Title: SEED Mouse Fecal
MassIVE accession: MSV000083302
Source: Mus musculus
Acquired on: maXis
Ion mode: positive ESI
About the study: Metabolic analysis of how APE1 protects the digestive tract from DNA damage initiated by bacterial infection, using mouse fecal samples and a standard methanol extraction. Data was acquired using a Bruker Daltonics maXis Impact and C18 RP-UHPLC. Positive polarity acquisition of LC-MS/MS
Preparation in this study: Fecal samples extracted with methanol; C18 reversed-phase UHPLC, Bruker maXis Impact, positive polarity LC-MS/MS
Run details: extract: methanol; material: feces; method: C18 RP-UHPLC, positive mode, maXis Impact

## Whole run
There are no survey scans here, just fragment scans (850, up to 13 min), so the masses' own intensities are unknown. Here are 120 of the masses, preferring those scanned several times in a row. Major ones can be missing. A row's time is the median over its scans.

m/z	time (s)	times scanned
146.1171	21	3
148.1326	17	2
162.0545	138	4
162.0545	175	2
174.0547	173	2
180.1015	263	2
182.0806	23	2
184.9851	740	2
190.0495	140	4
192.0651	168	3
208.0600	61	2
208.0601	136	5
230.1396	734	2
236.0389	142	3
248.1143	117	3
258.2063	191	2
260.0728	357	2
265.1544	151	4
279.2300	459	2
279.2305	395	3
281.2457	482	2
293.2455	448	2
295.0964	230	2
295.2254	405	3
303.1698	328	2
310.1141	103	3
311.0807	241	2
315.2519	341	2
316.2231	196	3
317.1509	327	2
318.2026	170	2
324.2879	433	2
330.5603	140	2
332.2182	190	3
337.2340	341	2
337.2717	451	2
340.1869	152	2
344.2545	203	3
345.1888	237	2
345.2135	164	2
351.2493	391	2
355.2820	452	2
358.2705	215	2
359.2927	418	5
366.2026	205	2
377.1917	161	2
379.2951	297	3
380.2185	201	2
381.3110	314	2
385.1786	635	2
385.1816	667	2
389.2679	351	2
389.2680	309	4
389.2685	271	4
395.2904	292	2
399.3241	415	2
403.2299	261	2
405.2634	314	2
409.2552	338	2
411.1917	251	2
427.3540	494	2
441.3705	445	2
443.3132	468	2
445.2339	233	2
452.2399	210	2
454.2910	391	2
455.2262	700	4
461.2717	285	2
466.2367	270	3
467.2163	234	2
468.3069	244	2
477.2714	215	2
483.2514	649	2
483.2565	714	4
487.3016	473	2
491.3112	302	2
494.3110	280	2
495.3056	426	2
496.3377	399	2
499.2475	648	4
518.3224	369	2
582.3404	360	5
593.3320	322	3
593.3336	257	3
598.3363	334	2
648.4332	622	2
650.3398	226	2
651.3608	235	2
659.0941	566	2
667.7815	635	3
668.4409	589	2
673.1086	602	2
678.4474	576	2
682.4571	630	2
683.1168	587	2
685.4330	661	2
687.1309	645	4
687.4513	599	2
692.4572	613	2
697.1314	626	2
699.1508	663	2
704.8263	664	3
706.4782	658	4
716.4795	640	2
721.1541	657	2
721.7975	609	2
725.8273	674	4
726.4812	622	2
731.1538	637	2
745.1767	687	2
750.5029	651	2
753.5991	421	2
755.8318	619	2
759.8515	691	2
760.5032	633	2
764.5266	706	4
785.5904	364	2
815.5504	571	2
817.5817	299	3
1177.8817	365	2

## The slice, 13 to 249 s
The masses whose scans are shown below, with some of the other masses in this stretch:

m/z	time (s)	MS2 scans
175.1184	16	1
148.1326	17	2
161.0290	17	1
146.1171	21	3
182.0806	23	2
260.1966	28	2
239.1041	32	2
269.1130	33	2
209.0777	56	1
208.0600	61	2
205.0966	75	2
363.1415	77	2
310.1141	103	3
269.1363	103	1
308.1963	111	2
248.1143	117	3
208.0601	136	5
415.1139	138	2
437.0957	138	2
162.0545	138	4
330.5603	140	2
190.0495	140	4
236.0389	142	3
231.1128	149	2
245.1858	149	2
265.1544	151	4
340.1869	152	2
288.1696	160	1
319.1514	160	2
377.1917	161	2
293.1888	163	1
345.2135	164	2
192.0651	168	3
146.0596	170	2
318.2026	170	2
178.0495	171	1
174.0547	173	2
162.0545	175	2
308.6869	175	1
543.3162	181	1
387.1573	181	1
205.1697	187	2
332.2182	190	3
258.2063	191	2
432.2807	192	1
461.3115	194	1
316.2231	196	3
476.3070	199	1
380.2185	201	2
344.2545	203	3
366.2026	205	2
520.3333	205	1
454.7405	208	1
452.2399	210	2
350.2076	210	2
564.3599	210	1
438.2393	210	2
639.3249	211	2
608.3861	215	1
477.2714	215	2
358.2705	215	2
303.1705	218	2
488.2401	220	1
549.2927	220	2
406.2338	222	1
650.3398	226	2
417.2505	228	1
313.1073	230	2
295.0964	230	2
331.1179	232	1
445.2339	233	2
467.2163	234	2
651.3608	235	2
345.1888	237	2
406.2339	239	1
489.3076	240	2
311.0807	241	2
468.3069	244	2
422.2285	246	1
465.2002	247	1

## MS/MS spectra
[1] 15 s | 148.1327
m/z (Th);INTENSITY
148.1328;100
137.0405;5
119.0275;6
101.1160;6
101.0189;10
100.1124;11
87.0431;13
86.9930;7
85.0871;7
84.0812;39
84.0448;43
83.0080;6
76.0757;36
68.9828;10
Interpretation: Best ion formula, uncertain: C7H18NO2+.

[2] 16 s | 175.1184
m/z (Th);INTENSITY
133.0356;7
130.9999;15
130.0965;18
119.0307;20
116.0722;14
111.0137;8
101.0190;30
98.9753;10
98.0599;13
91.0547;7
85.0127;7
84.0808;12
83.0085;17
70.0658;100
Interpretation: [M+H]+ of C6H14N4O2; a weak lead is Arginine, NC(N)=NCCCC(N)C(=O)O or something close to it. Class: Carboxylic acids and derivatives.
Candidates for C6H14N4O2 [M+H]+, with the chance of each:
0.45 Arginine, NC(N)=NCCCC(N)C(=O)O
0.03 2-amino-4-[carbamimidoyl(methyl)amino]butanoic acid, CN(CCC(N)C(=O)O)C(=N)N
0.03 2-amino-5-(hydrazinylmethylideneamino)pentanoic acid, NNC=NCCCC(N)C(=O)O
0.49 none of these
Peak formulas, by exact mass:
130.0965 C5H12N3O+ (loss of CH3NO)
98.0599 C5H8NO+ (loss of CH7N3O)
84.0808 C5H10N+ (loss of CH5N3O2)
70.0658 C4H8N+

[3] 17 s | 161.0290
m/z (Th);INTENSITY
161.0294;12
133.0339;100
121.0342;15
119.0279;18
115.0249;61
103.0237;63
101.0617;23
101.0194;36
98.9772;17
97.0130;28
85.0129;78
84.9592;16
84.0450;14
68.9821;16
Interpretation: Precursor loses CO to 133.0339, CH2O2 + H2O to 97.0130.

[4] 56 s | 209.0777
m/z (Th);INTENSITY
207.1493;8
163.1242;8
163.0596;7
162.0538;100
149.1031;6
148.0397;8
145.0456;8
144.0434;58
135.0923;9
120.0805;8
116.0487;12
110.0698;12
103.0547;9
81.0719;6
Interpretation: By mass alone: 116.0487 C8H6N+.

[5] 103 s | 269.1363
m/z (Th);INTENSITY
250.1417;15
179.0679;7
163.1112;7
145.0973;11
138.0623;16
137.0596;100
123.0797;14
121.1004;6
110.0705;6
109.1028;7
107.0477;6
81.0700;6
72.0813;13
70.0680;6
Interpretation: Precursor loses C6H10O4 to 123.0797. By mass alone: 121.1004 C9H13+, 81.0700 C6H9+, 72.0813 C4H10N+.

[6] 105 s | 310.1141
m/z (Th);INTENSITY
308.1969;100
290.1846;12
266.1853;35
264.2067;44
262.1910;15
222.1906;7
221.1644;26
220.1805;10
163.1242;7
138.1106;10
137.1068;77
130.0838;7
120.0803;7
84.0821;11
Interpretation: By mass alone: 137.1068 C8H13N2+, 120.0803 C8H10N+.

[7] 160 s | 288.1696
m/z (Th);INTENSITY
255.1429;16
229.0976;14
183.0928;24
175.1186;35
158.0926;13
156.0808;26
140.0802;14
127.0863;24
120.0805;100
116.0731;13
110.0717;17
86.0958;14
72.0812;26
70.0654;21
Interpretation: By mass alone: 156.0808 C11H10N+, 120.0805 C8H10N+, 86.0958 C5H12N+, 72.0812 C4H10N+, 70.0654 C4H8N+. Often a marker: 120.0805 (phenylalanine immonium), 70.0654 (proline immonium); isomers are possible.

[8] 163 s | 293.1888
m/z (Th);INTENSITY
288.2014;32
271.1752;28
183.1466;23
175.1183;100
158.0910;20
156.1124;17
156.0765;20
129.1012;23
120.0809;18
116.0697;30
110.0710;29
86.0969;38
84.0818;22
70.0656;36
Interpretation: By mass alone: 116.0697 C5H10NO2+, 86.0969 C5H12N+, 70.0656 C4H8N+. Often a marker: 86.0969 (leucine or isoleucine immonium), 70.0656 (proline immonium); isomers are possible.

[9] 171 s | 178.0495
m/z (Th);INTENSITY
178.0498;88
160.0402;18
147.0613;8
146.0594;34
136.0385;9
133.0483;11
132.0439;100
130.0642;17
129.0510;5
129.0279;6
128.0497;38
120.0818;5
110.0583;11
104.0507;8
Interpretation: Likely formula C9H7NO3 ([M+H]+, ion C9H8NO3+).

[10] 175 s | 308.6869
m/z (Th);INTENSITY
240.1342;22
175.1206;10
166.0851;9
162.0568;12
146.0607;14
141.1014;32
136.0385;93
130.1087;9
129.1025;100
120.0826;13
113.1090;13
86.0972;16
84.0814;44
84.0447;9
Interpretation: By mass alone: 86.0972 C5H12N+, 84.0814 C5H10N+, 84.0447 C4H6NO+. Often a marker: 86.0972 (leucine or isoleucine immonium), 84.0814 (lysine or pipecolate immonium); isomers are possible.

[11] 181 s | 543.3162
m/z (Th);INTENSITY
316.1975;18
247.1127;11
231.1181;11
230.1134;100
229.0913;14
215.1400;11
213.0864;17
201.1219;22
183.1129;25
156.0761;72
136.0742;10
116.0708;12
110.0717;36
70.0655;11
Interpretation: Likely formula C24H42N6O8 ([M+H]+, ion C24H43N6O8+). This scan alone may not settle the call.
Peak formulas, by exact mass:
316.1975 C13H26N5O4+
247.1127 C7H15N6O4+
230.1134 C9H16N3O4+
215.1400 C13H17N3+•
201.1219 C9H17N2O3+
183.1129 C9H15N2O2+
156.0761 C6H10N3O2+
136.0742 C8H10NO+
116.0708 C5H10NO2+
110.0717 C5H8N3+
70.0655 C4H8N+

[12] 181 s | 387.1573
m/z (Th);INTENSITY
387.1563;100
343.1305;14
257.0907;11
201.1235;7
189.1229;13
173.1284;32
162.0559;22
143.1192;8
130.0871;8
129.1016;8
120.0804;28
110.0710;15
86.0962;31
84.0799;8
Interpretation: By mass alone: 120.0804 C8H10N+, 86.0962 C5H12N+, 84.0799 C5H10N+. Often a marker: 120.0804 (phenylalanine immonium), 86.0962 (leucine or isoleucine immonium), 84.0799 (lysine or pipecolate immonium); isomers are possible.

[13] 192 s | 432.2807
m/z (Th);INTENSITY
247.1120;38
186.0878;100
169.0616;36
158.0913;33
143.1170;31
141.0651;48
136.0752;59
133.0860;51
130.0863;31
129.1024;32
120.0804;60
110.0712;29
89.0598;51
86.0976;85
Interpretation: By mass alone: 133.0860 C6H13O3+, 130.0863 C6H12NO2+, 129.1024 C6H13N2O+, 120.0804 C8H10N+, 89.0598 C4H9O2+. Often a marker: 133.0860 (polyethylene glycol unit), 120.0804 (phenylalanine immonium), 89.0598 (polyethylene glycol unit); isomers are possible.

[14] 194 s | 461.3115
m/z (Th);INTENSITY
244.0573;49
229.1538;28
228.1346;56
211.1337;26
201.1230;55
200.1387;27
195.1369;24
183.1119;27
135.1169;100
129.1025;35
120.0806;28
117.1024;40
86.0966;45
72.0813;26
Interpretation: By mass alone: 135.1169 C10H15+, 129.1025 C6H13N2O+, 120.0806 C8H10N+, 117.1024 C5H13N2O+, 86.0966 C5H12N+, 72.0813 C4H10N+. Often a marker: 120.0806 (phenylalanine immonium), 86.0966 (leucine or isoleucine immonium); isomers are possible. Tentative formulas, best first: C25H41N4O4+ 0.09.

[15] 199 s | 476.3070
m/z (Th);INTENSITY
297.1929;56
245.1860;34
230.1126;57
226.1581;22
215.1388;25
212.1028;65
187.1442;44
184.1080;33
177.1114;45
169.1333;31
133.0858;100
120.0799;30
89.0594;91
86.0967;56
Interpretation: Best ion formula, uncertain: C21H42N5O7+.
Peak formulas, by exact mass:
245.1860 C12H25N2O3+
230.1126 C9H16N3O4+
226.1581 C16H20N+
215.1388 C10H19N2O3+
212.1028 C9H14N3O3+
187.1442 C9H19N2O2+
184.1080 C8H14N3O2+
169.1333 C9H17N2O+
133.0858 C6H13O3+
120.0799 C8H10N+
89.0594 C4H9O2+
86.0967 C5H12N+

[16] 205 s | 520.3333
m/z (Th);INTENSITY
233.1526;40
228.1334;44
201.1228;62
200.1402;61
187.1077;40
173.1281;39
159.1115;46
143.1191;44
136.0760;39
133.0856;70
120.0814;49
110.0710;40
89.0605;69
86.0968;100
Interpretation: By mass alone: 136.0760 C8H10NO+, 120.0814 C8H10N+, 86.0968 C5H12N+. Often a marker: 136.0760 (tyrosine immonium), 120.0814 (phenylalanine immonium), 86.0968 (leucine or isoleucine immonium); isomers are possible.

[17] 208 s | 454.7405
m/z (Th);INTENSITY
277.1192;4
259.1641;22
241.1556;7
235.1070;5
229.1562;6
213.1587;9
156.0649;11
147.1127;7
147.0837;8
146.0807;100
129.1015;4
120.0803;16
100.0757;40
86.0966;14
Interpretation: By mass alone: 146.0807 C6H12NO3+, 120.0803 C8H10N+, 100.0757 C5H10NO+, 86.0966 C5H12N+. Often a marker: 120.0803 (phenylalanine immonium); isomers are possible.

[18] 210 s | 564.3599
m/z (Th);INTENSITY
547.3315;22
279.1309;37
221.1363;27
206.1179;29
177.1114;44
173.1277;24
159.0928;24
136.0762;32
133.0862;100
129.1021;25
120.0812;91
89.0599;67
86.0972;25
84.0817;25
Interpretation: Best ion formula, uncertain: C24H54NO13+.
Peak formulas, by exact mass:
547.3315 C24H51O13+ (loss of NH3)
221.1363 C10H21O5+
206.1179 C12H16NO2+
177.1114 C8H17O4+
133.0862 C6H13O3+
89.0599 C4H9O2+

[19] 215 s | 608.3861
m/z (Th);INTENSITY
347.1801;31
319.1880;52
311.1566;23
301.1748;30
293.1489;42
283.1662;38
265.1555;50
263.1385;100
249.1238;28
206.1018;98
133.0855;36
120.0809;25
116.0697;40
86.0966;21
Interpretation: By mass alone: 120.0809 C8H10N+, 116.0697 C5H10NO2+, 86.0966 C5H12N+. Often a marker: 120.0809 (phenylalanine immonium), 86.0966 (leucine or isoleucine immonium); isomers are possible. Tentative formulas, best first: C30H59NO9P+ 0.08.

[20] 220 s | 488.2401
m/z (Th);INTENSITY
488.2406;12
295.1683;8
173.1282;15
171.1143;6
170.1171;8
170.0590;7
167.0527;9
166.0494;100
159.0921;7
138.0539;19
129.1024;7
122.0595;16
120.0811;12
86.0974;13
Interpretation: By mass alone: 129.1024 C6H13N2O+, 120.0811 C8H10N+.

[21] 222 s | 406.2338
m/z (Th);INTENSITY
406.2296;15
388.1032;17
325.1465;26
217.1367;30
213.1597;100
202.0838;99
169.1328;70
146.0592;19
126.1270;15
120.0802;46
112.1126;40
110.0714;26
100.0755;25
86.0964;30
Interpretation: Likely formula C21H31N3O5 ([M+H]+, ion C21H32N3O5+). This scan alone may not settle the call.
Peak formulas, by exact mass:
406.2296 C21H32N3O5+ (precursor)
213.1597 C11H21N2O2+
169.1328 C9H17N2O+
146.0592 C9H8NO+
126.1270 C8H16N+
120.0802 C8H10N+
112.1126 C7H14N+
110.0714 C5H8N3+
100.0755 C5H10NO+
86.0964 C5H12N+

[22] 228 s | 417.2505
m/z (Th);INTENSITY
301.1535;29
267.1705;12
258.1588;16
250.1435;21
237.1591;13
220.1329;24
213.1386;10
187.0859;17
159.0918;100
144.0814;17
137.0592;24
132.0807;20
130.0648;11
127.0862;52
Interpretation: Likely formula C22H32N4O4 ([M+H]+, ion C22H33N4O4+). This scan alone may not settle the call.
Peak formulas, by exact mass:
301.1535 C17H21N2O3+
267.1705 C14H23N2O3+
258.1588 C15H20N3O+
250.1435 C14H20NO3+
237.1591 C13H21N2O2+
220.1329 C13H18NO2+
213.1386 C14H17N2+
187.0859 C11H11N2O+
159.0918 C10H11N2+
137.0592 C8H9O2+
132.0807 C9H10N+
130.0648 C9H8N+
127.0862 C6H11N2O+

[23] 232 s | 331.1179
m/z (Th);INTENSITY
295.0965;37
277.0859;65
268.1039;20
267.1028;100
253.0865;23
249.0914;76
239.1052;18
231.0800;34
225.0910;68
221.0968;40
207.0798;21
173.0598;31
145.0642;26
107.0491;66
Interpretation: Likely formula C18H18O6 ([M+H]+, ion C18H19O6+).
Peak formulas, by exact mass:
295.0965 C18H15O4+ (loss of 2 H2O)
277.0859 C18H13O3+ (loss of 3 H2O)
253.0865 C16H13O3+ (loss of C2H6O3)
249.0914 C17H13O2+
239.1052 C16H15O2+ (loss of C2H4O4)
231.0800 C17H11O+
225.0910 C15H13O2+
207.0798 C15H11O+
173.0598 C11H9O2+
145.0642 C10H9O+
107.0491 C7H7O+

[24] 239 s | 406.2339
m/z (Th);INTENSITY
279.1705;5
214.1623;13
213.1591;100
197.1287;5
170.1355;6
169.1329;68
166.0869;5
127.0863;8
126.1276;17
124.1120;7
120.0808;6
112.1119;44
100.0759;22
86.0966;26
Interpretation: Likely formula C21H31N3O5 ([M+H]+, ion C21H32N3O5+). This scan alone may not settle the call.
Peak formulas, by exact mass:
279.1705 C15H23N2O3+
213.1591 C11H21N2O2+
197.1287 C10H17N2O2+
169.1329 C9H17N2O+
127.0863 C6H11N2O+
126.1276 C8H16N+
124.1120 C8H14N+
120.0808 C8H10N+
112.1119 C7H14N+
100.0759 C5H10NO+
86.0966 C5H12N+

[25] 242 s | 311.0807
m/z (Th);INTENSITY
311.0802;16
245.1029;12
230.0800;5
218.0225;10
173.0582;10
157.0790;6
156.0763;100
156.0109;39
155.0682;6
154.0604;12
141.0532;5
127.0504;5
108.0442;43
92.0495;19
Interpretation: Likely Sulfadimethoxine, COc1cc(NS(=O)(=O)c2ccc(N)cc2)nc(OC)n1 (C12H14N4O4S, [M+H]+). Class: Benzene and substituted derivatives.
Candidates for C12H14N4O4S [M+H]+, with the chance of each:
0.79 Sulfadimethoxine, COc1cc(NS(=O)(=O)c2ccc(N)cc2)nc(OC)n1
0.09 sulphamoprine, COc1cc(OC)nc(NS(=O)(=O)c2ccc(N)cc2)n1
0.05 Sulfadoxine, COc1ncnc(NS(=O)(=O)c2ccc(N)cc2)c1OC
0.07 none of these
Peak formulas, by exact mass:
311.0802 C12H15N4O4S+ (precursor)
245.1029 C12H13N4O2+ (loss of H2O2S)
218.0225 C6H8N3O4S+ from *S(=O)(=O)Nc1cc(OC)nc(OC)n1
156.0763 C6H10N3O2+ from *Nc1cc(OC)nc(OC)n1
156.0109 C6H6NO2S+ from *S(=O)(=O)c1ccc(N)cc1
154.0604 C6H8N3O2+ from *Nc1cc(OC)nc(OC)n1
141.0532 C7H9O3+
127.0504 C5H7N2O2+
108.0442 C6H6NO+
92.0495 C6H6N+ from *c1ccc(N)cc1

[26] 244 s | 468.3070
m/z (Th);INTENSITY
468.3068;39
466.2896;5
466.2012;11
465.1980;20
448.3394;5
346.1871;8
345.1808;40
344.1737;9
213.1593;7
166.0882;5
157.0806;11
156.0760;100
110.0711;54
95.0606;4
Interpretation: Likely formula C24H41N3O6 ([M+H]+, ion C24H42N3O6+). This scan alone may not settle the call.
Peak formulas, by exact mass:
468.3068 C24H42N3O6+ (precursor)
213.1593 C11H21N2O2+
156.0760 C6H10N3O2+
110.0711 C5H8N3+

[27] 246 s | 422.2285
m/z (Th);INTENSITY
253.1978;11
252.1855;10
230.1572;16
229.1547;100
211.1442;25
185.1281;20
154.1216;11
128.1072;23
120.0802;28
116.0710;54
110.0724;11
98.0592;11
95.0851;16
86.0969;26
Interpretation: Likely formula C21H31N3O6 ([M+H]+, ion C21H32N3O6+). This scan alone may not settle the call.
Peak formulas, by exact mass:
252.1855 C19H24+•
229.1547 C11H21N2O3+
211.1442 C11H19N2O2+
185.1281 C9H17N2O2+
154.1216 C9H16NO+
128.1072 C7H14NO+
120.0802 C8H10N+
116.0710 C5H10NO2+
98.0592 C5H8NO+
95.0851 C7H11+
86.0969 C5H12N+

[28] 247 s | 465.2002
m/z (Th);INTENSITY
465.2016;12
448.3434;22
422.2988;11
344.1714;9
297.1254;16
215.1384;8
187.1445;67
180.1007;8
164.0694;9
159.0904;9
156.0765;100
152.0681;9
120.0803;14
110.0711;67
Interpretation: Likely formula C24H30N2O6 ([M+Na]+, ion C24H30N2NaO6+). Class: Cinnamic acids and derivatives. Another ion of the same compound would help confirm this.
Peak formulas, by exact mass:
465.2016 C24H30N2NaO6+ (precursor)
180.1007 C10H14NO2+
164.0694 C9H10NO2+
159.0904 C10H11N2+
156.0765 C9H11NNa+
152.0681 C6H11NNaO2+
120.0803 C8H10N+

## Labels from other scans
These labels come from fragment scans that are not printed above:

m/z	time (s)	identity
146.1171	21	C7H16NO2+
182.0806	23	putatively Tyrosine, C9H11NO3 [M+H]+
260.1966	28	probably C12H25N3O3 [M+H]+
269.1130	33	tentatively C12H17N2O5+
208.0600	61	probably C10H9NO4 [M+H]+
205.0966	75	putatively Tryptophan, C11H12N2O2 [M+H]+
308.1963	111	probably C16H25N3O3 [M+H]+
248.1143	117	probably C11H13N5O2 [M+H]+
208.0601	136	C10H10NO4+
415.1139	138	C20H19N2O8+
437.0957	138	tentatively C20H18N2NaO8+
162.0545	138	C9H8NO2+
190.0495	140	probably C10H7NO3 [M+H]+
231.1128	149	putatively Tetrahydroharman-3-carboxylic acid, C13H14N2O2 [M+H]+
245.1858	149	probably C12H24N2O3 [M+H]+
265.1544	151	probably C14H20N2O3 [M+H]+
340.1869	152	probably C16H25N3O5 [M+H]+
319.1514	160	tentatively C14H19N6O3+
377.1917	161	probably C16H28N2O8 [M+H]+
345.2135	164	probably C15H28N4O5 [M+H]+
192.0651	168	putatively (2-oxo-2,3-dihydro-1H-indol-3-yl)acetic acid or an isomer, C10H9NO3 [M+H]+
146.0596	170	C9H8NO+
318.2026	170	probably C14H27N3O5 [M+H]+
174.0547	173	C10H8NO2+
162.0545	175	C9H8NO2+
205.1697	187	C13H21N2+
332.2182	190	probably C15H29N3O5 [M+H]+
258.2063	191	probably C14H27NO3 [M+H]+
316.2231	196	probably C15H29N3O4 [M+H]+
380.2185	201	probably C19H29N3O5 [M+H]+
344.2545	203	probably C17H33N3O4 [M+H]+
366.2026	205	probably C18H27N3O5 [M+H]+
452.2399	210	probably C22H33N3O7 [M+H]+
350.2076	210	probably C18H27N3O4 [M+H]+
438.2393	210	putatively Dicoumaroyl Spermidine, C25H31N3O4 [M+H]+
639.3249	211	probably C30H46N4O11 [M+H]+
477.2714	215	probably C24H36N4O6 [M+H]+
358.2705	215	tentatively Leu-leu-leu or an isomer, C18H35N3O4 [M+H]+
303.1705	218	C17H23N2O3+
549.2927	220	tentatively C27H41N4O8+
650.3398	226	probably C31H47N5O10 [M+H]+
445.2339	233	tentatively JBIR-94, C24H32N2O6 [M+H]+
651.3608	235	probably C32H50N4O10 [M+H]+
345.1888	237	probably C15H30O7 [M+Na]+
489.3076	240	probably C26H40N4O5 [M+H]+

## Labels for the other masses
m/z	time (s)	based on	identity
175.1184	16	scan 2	tentatively Arginine or an isomer, C6H14N4O2 [M+H]+
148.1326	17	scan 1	tentatively C7H18NO2+
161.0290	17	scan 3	not assigned
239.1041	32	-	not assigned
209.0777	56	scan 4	not assigned
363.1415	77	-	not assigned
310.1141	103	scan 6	not assigned
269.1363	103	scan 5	not assigned
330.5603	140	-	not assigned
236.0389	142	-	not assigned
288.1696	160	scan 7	not assigned
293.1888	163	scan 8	not assigned
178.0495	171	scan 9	probably C9H7NO3 [M+H]+
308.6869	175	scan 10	not assigned
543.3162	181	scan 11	probably C24H42N6O8 [M+H]+
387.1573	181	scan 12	not assigned
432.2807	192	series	likely an ethoxylated polymer, in a series with steps of C2H4O
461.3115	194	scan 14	not assigned
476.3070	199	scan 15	tentatively C21H42N5O7+
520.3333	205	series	likely an ethoxylated polymer, in a series with steps of C2H4O
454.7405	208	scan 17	not assigned
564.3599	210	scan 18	tentatively C24H54NO13+, in a PEG-type series, so probably a contaminant
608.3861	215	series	likely an ethoxylated polymer, in a series with steps of C2H4O
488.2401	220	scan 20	not assigned
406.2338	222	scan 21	probably C21H31N3O5 [M+H]+
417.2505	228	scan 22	probably C22H32N4O4 [M+H]+
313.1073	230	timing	probably [M+H-H2O]+ of the molecule that gives 331.1179 (C18H18O6)
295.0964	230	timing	probably [M+H-2H2O]+ of the molecule that gives 331.1179 (C18H18O6)
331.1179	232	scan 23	probably C18H18O6 [M+H]+
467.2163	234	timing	probably [M+Na]+ of the molecule that gives 445.2339 (tentatively JBIR-94)
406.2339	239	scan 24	probably C21H31N3O5 [M+H]+
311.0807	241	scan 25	likely Sulfadimethoxine, C12H14N4O4S [M+H]+, often an added standard
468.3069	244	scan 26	probably C24H41N3O6 [M+H]+
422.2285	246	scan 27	probably C21H31N3O6 [M+H]+
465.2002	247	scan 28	probably C24H30N2O6 [M+Na]+

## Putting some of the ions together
- At 232 s, 3 masses probably come from one molecule, C18H18O6: 331.1179 [M+H]+, 313.1073 [M+H-H2O]+ and 295.0964 [M+H-2H2O]+.
- At 233 s, 2 masses probably come from one molecule, tentatively JBIR-94 (C24H32N2O6): 445.2339 [M+H]+ and 467.2163 [M+Na]+.